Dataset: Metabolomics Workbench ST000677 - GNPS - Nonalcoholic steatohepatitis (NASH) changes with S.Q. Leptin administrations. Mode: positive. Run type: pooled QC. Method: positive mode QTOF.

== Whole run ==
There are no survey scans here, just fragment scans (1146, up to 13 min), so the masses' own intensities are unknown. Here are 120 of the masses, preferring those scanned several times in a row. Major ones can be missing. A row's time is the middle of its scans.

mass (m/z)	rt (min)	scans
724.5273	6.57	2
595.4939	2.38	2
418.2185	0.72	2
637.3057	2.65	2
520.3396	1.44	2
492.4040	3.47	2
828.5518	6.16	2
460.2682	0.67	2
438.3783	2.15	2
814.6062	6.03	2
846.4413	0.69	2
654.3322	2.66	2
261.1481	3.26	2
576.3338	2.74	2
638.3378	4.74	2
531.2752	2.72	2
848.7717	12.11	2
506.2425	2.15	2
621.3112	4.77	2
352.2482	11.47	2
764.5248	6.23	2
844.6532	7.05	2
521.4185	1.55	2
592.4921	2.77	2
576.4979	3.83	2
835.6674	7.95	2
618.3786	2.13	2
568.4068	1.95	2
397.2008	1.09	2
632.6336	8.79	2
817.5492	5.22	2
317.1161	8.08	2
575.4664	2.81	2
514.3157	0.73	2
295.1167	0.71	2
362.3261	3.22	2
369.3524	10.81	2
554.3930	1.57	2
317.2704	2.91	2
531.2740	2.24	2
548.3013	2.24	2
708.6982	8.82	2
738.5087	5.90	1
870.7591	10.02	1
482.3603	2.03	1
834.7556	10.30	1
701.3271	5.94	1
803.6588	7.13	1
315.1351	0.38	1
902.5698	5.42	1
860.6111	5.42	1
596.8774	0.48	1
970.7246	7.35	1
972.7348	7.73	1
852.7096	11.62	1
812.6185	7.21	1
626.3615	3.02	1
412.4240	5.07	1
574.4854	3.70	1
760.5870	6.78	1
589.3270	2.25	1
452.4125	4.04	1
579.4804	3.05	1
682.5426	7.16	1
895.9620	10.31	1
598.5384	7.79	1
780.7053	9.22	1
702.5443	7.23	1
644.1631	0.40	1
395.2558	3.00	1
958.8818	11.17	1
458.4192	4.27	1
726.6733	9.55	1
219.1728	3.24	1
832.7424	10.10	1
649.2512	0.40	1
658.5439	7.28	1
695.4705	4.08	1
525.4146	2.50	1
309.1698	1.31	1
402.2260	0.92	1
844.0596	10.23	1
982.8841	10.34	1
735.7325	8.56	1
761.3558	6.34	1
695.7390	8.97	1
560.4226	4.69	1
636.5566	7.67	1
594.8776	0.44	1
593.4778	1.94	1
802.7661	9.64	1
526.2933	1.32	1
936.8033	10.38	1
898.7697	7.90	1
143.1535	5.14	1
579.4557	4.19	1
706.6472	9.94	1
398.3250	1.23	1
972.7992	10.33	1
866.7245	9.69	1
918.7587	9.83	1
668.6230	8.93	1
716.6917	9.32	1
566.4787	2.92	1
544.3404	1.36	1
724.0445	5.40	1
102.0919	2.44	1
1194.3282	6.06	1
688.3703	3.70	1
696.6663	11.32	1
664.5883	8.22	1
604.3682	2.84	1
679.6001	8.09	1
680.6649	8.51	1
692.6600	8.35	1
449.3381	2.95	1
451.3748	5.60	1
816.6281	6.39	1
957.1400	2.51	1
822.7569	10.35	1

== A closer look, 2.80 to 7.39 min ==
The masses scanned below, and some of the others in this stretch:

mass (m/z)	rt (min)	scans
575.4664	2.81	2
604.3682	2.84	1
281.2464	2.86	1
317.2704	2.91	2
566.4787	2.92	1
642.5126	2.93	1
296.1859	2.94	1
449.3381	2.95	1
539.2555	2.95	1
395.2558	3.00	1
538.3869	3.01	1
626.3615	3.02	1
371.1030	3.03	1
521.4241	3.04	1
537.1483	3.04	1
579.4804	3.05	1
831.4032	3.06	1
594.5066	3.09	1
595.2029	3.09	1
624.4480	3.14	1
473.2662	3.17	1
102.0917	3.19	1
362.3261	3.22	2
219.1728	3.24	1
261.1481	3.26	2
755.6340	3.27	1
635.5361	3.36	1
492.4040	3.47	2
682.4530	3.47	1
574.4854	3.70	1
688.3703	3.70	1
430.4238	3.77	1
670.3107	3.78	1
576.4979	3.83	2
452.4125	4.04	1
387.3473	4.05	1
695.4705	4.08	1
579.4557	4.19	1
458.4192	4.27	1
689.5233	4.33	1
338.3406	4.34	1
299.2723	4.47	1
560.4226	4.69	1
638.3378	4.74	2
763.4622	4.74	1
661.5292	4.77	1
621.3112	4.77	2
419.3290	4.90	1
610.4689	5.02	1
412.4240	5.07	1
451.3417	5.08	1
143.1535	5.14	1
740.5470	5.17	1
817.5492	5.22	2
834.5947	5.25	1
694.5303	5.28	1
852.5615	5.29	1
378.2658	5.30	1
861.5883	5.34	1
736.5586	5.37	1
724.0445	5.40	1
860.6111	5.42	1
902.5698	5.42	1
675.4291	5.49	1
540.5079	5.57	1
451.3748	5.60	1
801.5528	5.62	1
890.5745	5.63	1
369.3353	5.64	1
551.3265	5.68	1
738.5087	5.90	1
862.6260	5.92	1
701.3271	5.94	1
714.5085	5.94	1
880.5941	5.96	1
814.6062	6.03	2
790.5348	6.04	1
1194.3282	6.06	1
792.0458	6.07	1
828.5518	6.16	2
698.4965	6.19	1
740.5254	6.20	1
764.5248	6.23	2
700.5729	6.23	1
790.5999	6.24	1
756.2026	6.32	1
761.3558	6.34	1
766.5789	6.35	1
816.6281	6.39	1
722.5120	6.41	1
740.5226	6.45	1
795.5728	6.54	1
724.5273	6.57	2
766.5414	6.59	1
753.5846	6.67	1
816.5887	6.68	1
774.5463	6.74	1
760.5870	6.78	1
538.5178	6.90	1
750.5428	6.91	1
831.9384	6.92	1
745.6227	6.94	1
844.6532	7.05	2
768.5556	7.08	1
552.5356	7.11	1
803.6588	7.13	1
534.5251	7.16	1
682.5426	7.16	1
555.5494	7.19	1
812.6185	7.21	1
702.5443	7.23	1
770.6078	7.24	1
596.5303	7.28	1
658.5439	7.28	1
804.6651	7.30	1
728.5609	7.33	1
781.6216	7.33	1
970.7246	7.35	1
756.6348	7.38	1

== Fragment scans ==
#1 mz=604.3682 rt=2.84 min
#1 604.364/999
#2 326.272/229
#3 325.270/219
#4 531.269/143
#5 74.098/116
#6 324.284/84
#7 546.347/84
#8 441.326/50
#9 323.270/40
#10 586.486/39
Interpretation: Formula: undetermined. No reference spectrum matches.

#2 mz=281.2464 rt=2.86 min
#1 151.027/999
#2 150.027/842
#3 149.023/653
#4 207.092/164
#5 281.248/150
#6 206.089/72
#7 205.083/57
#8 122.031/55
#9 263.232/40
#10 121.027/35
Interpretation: Tentative composition C18H33O2+. The call may need more than this one scan. Much of the strong signal is not assigned to this ion.

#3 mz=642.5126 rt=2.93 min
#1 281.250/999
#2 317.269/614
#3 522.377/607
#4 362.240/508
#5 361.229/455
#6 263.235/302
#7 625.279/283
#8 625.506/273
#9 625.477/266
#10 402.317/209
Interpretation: Formula: undetermined. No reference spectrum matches.

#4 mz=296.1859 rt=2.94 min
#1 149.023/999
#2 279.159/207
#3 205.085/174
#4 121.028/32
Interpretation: [M+NH4]+ of C16H22O4; probably Dibutyl phthalate, CCCCOC(=O)c1ccccc1C(=O)OCCCC or a near isomer. Likely class: Benzene and substituted derivatives.
Candidates for C16H22O4 [M+NH4]+, with the chance of each: Dibutyl phthalate, CCCCOC(=O)c1ccccc1C(=O)OCCCC 45%; Diisobutyl phthalate, CC(C)COC(=O)c1ccccc1C(=O)OCC(C)C 3%; not listed 52%
Annotated peaks: 149.023 C8H5O3+; 279.159 C16H23O4+ (loss of NH3)

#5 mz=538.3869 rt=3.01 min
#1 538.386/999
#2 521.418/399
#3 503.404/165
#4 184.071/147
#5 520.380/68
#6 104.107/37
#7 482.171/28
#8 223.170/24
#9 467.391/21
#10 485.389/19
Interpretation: Tentative composition C27H57NO7P+. The call may need more than this one scan.

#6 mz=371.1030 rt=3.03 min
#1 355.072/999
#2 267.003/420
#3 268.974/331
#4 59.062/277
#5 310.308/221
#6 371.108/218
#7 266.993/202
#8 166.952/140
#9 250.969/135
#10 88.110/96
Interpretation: Likely siloxane background ion.

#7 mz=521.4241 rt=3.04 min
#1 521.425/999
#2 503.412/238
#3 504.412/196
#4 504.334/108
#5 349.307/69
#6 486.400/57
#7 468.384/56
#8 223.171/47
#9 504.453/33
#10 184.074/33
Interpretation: Losses from the precursor: H2O to 503.412. Formula: undetermined. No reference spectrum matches.

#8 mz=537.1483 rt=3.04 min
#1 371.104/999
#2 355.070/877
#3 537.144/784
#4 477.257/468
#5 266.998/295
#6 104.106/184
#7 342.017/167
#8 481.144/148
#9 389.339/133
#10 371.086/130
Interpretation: Likely siloxane background ion.

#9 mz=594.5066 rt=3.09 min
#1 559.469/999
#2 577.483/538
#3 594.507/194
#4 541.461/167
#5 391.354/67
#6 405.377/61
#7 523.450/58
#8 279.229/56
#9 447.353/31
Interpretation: Likely formula C36H64O5 ([M+NH4]+, ion C36H68NO5+).
Annotated peaks: 523.450 C36H59O2+; 541.461 C36H61O3+ (loss of 2 H2O + NH3); 559.469 C36H63O4+ (loss of H2O + NH3); 577.483 C36H65O5+ (loss of NH3); 594.507 C36H68NO5+ (precursor)

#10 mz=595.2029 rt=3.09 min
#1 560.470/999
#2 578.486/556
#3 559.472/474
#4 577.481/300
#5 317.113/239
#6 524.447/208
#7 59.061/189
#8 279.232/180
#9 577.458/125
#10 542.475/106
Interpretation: By mass alone: 59.061 C2H7N2+. Formula: undetermined. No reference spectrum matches.

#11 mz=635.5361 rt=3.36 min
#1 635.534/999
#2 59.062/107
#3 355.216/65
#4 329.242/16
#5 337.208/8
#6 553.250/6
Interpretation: Tentative composition C38H71N2O5+. Another ion of the same compound would help confirm this.

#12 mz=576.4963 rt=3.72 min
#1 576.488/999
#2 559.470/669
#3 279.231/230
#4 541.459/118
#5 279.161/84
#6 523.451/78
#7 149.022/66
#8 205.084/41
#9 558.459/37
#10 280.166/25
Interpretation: Losses from the precursor: NH3 to 559.470, H2O + NH3 to 541.459. Ranked ion formulas (unconfirmed): C34H67NNaO4+ 0.21. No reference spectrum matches.

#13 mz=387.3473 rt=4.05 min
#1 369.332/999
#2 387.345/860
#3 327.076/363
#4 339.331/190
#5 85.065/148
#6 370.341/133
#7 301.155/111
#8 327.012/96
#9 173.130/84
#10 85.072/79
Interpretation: The ion is C23H47O4+. A better scan would help confirm this.

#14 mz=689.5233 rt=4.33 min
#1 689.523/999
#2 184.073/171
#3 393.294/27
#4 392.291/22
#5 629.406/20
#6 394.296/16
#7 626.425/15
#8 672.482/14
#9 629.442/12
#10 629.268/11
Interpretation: Likely formula C37H73N2O7P ([M+H]+, ion C37H74N2O7P+).
Annotated peaks: 184.073 C5H15NO4P+; 392.291 C20H43NO4P+; 394.296 C23H40NO4+; 689.523 C37H74N2O7P+ (precursor)

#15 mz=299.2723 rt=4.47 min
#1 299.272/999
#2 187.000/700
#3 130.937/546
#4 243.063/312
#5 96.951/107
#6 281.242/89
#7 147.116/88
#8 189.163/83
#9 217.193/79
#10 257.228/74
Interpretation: By mass alone: 147.116 C11H15+. Formula: undetermined. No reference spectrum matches.

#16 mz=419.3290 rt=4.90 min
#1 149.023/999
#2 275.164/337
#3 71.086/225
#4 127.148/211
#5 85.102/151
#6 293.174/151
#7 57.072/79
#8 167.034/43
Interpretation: By mass alone: 127.148 C9H19+, 85.102 C6H13+, 71.086 C5H11+. Formula: undetermined. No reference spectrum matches.

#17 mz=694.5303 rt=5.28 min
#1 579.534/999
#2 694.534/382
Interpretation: Likely inorganic or metal-containing ion.

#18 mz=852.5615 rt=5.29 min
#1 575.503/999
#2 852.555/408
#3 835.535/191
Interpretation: Likely formula C43H79O13P ([M+NH4]+, ion C43H83NO13P+). Likely class: Glycerophospholipids.
Annotated peaks: 575.503 C37H67O4+; 835.535 C43H80O13P+ (loss of NH3); 852.555 C43H83NO13P+ (precursor)

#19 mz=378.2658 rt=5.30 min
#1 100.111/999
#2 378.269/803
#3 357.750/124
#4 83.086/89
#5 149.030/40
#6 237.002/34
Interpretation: Ranked ion formulas (unconfirmed): C22H36NO4+ 0.56. If C22H36NO4+: peaks explained: 100.111 C6H14N+, 83.086 C6H11+. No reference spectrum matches.

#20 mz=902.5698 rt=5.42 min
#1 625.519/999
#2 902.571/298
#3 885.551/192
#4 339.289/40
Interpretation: Likely formula C47H81O13P ([M+NH4]+, ion C47H85NO13P+). Likely class: Glycerophospholipids.
Annotated peaks: 885.551 C47H82O13P+ (loss of NH3); 902.571 C47H85NO13P+ (precursor)

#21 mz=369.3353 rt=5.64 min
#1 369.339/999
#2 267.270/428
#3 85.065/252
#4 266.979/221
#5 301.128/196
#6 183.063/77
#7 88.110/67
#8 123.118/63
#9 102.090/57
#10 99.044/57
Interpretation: By mass alone: 123.118 C9H15+, 99.044 C5H7O2+, 85.065 C5H9O+. Formula: undetermined. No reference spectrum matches.

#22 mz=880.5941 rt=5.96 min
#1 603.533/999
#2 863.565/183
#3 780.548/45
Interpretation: Likely formula C45H83O13P ([M+NH4]+, ion C45H87NO13P+). Likely class: Glycerophospholipids.
Annotated peaks: 603.533 C39H71O4+; 863.565 C45H84O13P+ (loss of NH3)

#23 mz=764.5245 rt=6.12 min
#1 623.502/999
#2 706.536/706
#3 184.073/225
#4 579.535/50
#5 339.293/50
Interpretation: The ion is C43H75NO8P+. Likely class: Glycerophospholipids.
Annotated peaks: 184.073 C5H15NO4P+; 579.535 C37H71O4+ (loss of C6H4NO4P); 623.502 C41H67O4+ (loss of C2H8NO4P)

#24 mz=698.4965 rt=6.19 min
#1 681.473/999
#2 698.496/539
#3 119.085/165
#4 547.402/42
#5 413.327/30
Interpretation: Tentative composition C42H68NO7+.
Candidates for C42H64O7 [M+NH4]+, with the chance of each: CCCCCCCCCCCCCCCCCC(=O)OCC(O)C1OC(c2ccc(C)c(C)c2)OC2COC(c3ccc(C)c(C)c3)OC21 14%; not listed 86%
Annotated peaks: 119.085 C9H11+; 681.473 C42H65O7+ (loss of NH3); 698.496 C42H68NO7+ (precursor)

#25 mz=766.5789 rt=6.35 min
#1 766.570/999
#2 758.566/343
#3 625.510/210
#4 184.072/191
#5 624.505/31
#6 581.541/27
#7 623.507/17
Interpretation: ether phosphatidylcholine; PC O-36:5; C44H80NO7P; [M+H]+.
Annotated peaks: 184.072 C5H15NO4P+; 623.507 C41H67O4+; 766.570 C44H81NO7P+ (precursor)

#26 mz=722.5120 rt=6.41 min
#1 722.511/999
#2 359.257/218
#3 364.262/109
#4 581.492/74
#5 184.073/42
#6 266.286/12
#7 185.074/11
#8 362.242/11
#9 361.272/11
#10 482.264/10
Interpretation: The ion is C41H73NO7P+. Likely class: Glycerophospholipids.
Annotated peaks: 184.073 C5H15NO4P+; 359.257 C23H35O3+; 361.272 C23H37O3+; 482.264 C25H41NO6P+; 581.492 C39H65O3+ (loss of C2H8NO4P); 722.511 C41H73NO7P+ (precursor)

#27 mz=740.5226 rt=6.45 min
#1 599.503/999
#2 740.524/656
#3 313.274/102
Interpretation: The ion is C41H75NO8P+. Likely class: Glycerophospholipids.
Annotated peaks: 313.274 C19H37O3+; 599.503 C39H67O4+ (loss of C2H8NO4P); 740.524 C41H75NO8P+ (precursor)

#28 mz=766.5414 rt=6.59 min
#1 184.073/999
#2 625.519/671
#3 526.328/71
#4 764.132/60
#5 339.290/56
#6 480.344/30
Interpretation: The ion is C43H77NO8P+. Likely class: Glycerophospholipids.
Annotated peaks: 184.073 C5H15NO4P+; 339.290 C21H39O3+; 526.328 C28H49NO6P+; 625.519 C41H69O4+ (loss of C2H8NO4P)

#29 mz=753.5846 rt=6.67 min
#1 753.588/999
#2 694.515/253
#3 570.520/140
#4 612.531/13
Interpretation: Lipid SM 36:1;O2 (C41H83N2O6P, [M+Na]+); chains and positions are not fixed.
Annotated peaks: 570.520 C36H69NNaO2+ (loss of C5H14NO4P); 694.515 C38H74NNaO6P+ (loss of C3H9N); 753.588 C41H83N2NaO6P+ (precursor)

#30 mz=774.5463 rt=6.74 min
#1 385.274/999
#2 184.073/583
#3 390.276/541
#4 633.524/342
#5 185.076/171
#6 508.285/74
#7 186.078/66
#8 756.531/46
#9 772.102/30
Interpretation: The ion is C45H77NO7P+. Likely class: Glycerophospholipids.
Annotated peaks: 184.073 C5H15NO4P+; 385.274 C25H37O3+; 390.276 C20H41NO4P+; 508.285 C27H43NO6P+; 633.524 C43H69O3+ (loss of C2H8NO4P); 756.531 C45H75NO6P+ (loss of H2O)

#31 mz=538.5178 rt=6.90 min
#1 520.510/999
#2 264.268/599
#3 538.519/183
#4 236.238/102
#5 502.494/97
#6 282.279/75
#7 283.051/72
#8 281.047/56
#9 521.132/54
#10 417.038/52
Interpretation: Lipid: Cer 18:1;O2/16:0 (C34H67NO3, [M+H]+).
Annotated peaks: 236.238 C16H30N+; 264.268 C18H34N+; 282.279 C18H36NO+; 520.510 C34H66NO2+ (loss of H2O); 538.519 C34H68NO3+ (precursor)

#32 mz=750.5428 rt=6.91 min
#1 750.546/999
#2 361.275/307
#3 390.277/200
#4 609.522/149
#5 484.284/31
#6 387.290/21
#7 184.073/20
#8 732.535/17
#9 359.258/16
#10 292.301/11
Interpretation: The ion is C43H77NO7P+. Likely class: Glycerophospholipids.
Annotated peaks: 184.073 C5H15NO4P+; 359.258 C23H35O3+; 361.275 C23H37O3+; 387.290 C25H39O3+; 484.284 C25H43NO6P+; 732.535 C43H75NO6P+ (loss of H2O); 750.546 C43H77NO7P+ (precursor)

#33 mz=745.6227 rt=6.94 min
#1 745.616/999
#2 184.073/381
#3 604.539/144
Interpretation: Lipid: SM 37:1;O2 (C42H85N2O6P, [M+H]+).
Annotated peaks: 184.073 C5H15NO4P+; 745.616 C42H86N2O6P+ (precursor)

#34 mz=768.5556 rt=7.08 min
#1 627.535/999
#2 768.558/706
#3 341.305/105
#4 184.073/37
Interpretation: The ion is C43H79NO8P+. Likely class: Glycerophospholipids.
Annotated peaks: 341.305 C21H41O3+; 627.535 C41H71O4+ (loss of C2H8NO4P); 768.558 C43H79NO8P+ (precursor)

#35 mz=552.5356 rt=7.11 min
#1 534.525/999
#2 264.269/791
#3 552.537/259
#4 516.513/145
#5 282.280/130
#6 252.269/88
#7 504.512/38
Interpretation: Fragments are those of a ceramide. Mass fits Cer 18:1;O2/17:0, C35H69NO3, as [M+H]+.
Annotated peaks: 252.269 C17H34N+; 264.269 C18H34N+; 282.280 C18H36NO+; 516.513 C35H66NO+ (loss of 2 H2O); 534.525 C35H68NO2+ (loss of H2O); 552.537 C35H70NO3+ (precursor)

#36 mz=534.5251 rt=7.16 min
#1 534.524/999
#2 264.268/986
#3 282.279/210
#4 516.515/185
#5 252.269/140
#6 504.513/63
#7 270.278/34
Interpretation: Elutes with scan 35, and together they fit one molecule, C35H69NO3, as [M+H]+ there and [M+H-H2O]+ here. So this ion is probably C35H68NO2+.
Annotated peaks: 252.269 C17H34N+; 264.268 C18H34N+; 282.279 C18H36NO+; 504.513 C34H66NO+ (loss of CH2O); 516.515 C35H66NO+ (loss of H2O); 534.524 C35H68NO2+ (precursor)

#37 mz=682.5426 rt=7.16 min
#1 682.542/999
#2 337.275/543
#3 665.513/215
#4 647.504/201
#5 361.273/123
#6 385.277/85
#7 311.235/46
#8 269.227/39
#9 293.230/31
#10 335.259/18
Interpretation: DG 40:8, C43H68O5, [M+NH4]+; diacylglycerol by its class-specific fragments.
Annotated peaks: 269.227 C20H29+; 337.275 C21H37O3+; 361.273 C23H37O3+; 647.504 C43H67O4+ (loss of H2O + NH3); 665.513 C43H69O5+ (loss of NH3); 682.542 C43H72NO5+ (precursor)

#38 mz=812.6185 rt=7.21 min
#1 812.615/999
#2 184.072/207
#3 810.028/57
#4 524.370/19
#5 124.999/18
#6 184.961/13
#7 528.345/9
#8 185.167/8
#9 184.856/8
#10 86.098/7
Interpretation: PC 38:3, C46H86NO8P, [M+H]+; phosphatidylcholine by its class-specific fragments.
Annotated peaks: 124.999 C2H6O4P+; 184.072 C5H15NO4P+; 524.370 C26H55NO7P+; 528.345 C28H51NO6P+; 812.615 C46H87NO8P+ (precursor)

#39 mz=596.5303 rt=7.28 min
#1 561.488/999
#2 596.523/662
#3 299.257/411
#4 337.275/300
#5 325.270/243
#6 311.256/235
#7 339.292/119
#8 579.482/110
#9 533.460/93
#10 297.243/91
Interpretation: Likely formula C36H66O5 ([M+NH4]+, ion C36H70NO5+). Likely class: Glycerolipids.
Annotated peaks: 297.243 C18H33O3+; 299.257 C18H35O3+; 337.275 C21H37O3+; 561.488 C36H65O4+ (loss of H2O + NH3); 596.523 C36H70NO5+ (precursor)

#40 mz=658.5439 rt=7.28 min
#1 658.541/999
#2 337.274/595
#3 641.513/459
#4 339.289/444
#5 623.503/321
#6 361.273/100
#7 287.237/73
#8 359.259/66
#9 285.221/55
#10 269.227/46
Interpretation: DG 38:6, C41H68O5, [M+NH4]+; diacylglycerol by its class-specific fragments. Only the total of carbons and double bonds is known.
Annotated peaks: 269.227 C20H29+; 285.221 C20H29O+; 287.237 C20H31O+; 337.274 C21H37O3+; 339.289 C21H39O3+; 359.259 C23H35O3+; 361.273 C23H37O3+; 623.503 C41H67O4+ (loss of H2O + NH3); 641.513 C41H69O5+ (loss of NH3); 658.541 C41H72NO5+ (precursor)

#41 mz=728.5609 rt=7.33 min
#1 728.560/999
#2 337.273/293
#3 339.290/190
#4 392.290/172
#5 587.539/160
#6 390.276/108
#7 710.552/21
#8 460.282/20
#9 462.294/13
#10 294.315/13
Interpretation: Likely formula C41H78NO7P ([M+H]+, ion C41H79NO7P+). Likely class: Glycerophospholipids.
Annotated peaks: 294.315 C20H40N+; 337.273 C21H37O3+; 339.290 C21H39O3+; 392.290 C20H43NO4P+; 460.282 C23H43NO6P+; 587.539 C39H71O3+ (loss of C2H8NO4P); 710.552 C41H77NO6P+ (loss of H2O); 728.560 C41H79NO7P+ (precursor)

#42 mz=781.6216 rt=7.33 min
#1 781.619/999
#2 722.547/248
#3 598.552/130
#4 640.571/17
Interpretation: Likely formula C43H87N2O6P ([M+Na]+, ion C43H87N2NaO6P+). Likely class: Sphingolipids.
Annotated peaks: 722.547 C40H78NNaO6P+ (loss of C3H9N); 781.619 C43H87N2NaO6P+ (precursor)

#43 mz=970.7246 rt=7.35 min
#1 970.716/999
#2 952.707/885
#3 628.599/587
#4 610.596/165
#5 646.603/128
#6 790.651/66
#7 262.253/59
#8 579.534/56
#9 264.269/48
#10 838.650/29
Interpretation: Likely formula C54H99NO13 ([M+H]+, ion C54H100NO13+). Likely class: Sphingolipids.
Annotated peaks: 262.253 C18H32N+; 264.269 C18H34N+; 579.534 C37H71O4+; 952.707 C54H98NO12+ (loss of H2O); 970.716 C54H100NO13+ (precursor)

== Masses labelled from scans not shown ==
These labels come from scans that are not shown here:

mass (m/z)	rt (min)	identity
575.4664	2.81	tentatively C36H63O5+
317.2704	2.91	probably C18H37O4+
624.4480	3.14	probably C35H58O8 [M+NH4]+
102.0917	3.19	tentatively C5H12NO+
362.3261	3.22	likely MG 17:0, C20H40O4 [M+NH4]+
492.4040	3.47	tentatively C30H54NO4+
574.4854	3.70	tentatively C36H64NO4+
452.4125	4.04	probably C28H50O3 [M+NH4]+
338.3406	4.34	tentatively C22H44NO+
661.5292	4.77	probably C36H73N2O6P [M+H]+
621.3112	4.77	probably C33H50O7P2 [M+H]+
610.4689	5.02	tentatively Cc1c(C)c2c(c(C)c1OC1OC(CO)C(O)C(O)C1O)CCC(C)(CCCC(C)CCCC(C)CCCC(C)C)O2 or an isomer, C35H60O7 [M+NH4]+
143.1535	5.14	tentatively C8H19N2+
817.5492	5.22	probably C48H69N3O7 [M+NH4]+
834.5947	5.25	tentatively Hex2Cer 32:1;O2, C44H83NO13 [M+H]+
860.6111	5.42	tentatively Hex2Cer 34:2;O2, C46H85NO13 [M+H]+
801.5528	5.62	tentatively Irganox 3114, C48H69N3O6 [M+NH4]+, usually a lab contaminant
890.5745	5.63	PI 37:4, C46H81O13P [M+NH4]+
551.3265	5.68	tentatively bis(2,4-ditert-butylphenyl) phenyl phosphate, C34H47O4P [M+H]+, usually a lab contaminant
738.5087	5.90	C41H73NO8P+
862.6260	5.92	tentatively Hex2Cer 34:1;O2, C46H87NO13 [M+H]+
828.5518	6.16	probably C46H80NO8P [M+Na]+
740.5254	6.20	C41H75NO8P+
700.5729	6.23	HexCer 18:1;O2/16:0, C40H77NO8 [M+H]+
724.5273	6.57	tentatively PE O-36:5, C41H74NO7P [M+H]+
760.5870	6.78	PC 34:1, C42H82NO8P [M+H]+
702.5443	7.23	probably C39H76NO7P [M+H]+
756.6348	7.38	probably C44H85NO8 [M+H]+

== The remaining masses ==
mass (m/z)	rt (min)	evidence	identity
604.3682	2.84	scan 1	no label
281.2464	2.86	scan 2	tentatively C18H33O2+ (the spectrum may be mixed)
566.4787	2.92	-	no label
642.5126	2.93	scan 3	no label
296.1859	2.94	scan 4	likely Dibutyl phthalate or an isomer, C16H22O4 [M+NH4]+, usually a lab contaminant
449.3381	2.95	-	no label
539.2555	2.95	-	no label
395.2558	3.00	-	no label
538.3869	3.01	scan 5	tentatively C27H57NO7P+
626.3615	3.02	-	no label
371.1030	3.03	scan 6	probably a siloxane background ion
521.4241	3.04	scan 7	no label
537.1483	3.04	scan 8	probably a siloxane background ion
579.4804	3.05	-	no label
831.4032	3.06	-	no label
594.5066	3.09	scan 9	probably C36H64O5 [M+NH4]+
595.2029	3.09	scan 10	no label
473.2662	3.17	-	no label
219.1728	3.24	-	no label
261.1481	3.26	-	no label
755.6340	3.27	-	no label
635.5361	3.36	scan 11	tentatively C38H71N2O5+
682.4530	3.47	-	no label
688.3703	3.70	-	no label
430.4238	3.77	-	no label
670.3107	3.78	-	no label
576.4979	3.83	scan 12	no label
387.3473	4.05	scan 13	probably C23H47O4+
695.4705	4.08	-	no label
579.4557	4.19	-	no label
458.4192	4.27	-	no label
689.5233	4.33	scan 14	probably C37H73N2O7P [M+H]+
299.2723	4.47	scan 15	no label
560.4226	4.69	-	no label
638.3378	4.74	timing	probably [M+NH4]+ of the molecule that gives 621.3112 (C33H50O7P2)
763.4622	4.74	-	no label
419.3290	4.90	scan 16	no label
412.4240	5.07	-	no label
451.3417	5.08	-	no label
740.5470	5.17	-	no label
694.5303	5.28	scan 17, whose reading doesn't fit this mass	no label
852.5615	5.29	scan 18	probably C43H79O13P [M+NH4]+
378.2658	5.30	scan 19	no label
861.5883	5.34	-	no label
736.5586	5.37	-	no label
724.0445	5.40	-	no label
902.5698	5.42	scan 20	probably C47H81O13P [M+NH4]+
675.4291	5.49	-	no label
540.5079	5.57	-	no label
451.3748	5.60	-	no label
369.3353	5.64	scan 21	no label
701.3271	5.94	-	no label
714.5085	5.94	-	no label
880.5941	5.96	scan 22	probably C45H83O13P [M+NH4]+
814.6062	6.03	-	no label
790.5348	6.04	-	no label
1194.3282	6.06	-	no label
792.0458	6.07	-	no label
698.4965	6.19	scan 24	tentatively C42H68NO7+
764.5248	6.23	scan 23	C43H75NO8P+
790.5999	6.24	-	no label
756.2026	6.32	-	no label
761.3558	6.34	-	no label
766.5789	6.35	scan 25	PC O-36:5, C44H80NO7P [M+H]+
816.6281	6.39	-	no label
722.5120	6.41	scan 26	C41H73NO7P+
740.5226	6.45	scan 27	C41H75NO8P+
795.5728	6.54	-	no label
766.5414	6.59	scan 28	C43H77NO8P+
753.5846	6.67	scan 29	SM 36:1;O2, C41H83N2O6P [M+Na]+
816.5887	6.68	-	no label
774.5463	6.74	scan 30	C45H77NO7P+
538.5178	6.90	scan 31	Cer 18:1;O2/16:0, C34H67NO3 [M+H]+
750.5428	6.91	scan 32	C43H77NO7P+
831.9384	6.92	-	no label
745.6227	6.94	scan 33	SM 37:1;O2, C42H85N2O6P [M+H]+
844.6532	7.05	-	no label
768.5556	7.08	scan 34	C43H79NO8P+
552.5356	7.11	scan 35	Cer 18:1;O2/17:0, C35H69NO3 [M+H]+
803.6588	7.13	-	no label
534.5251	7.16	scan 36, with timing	probably [M+H-H2O]+ of the molecule that gives 552.5356 (Cer 18:1;O2/17:0)
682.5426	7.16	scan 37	DG 40:8, C43H68O5 [M+NH4]+
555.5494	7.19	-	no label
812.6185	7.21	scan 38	PC 38:3, C46H86NO8P [M+H]+
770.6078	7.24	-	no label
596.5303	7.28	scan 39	probably C36H66O5 [M+NH4]+
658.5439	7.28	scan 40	DG 38:6, C41H68O5 [M+NH4]+
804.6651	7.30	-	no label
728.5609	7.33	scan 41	probably C41H78NO7P [M+H]+
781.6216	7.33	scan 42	probably C43H87N2O6P [M+Na]+
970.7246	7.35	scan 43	probably C54H99NO13 [M+H]+

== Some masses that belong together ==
- At 4.77 min, 2 masses probably come from one molecule, C33H50O7P2: 621.3112 [M+H]+ and 638.3378 [M+NH4]+.
- At 7.11 min, 2 masses probably come from one molecule, Cer 18:1;O2/17:0 (C35H69NO3): 552.5356 [M+H]+ and 534.5251 [M+H-H2O]+.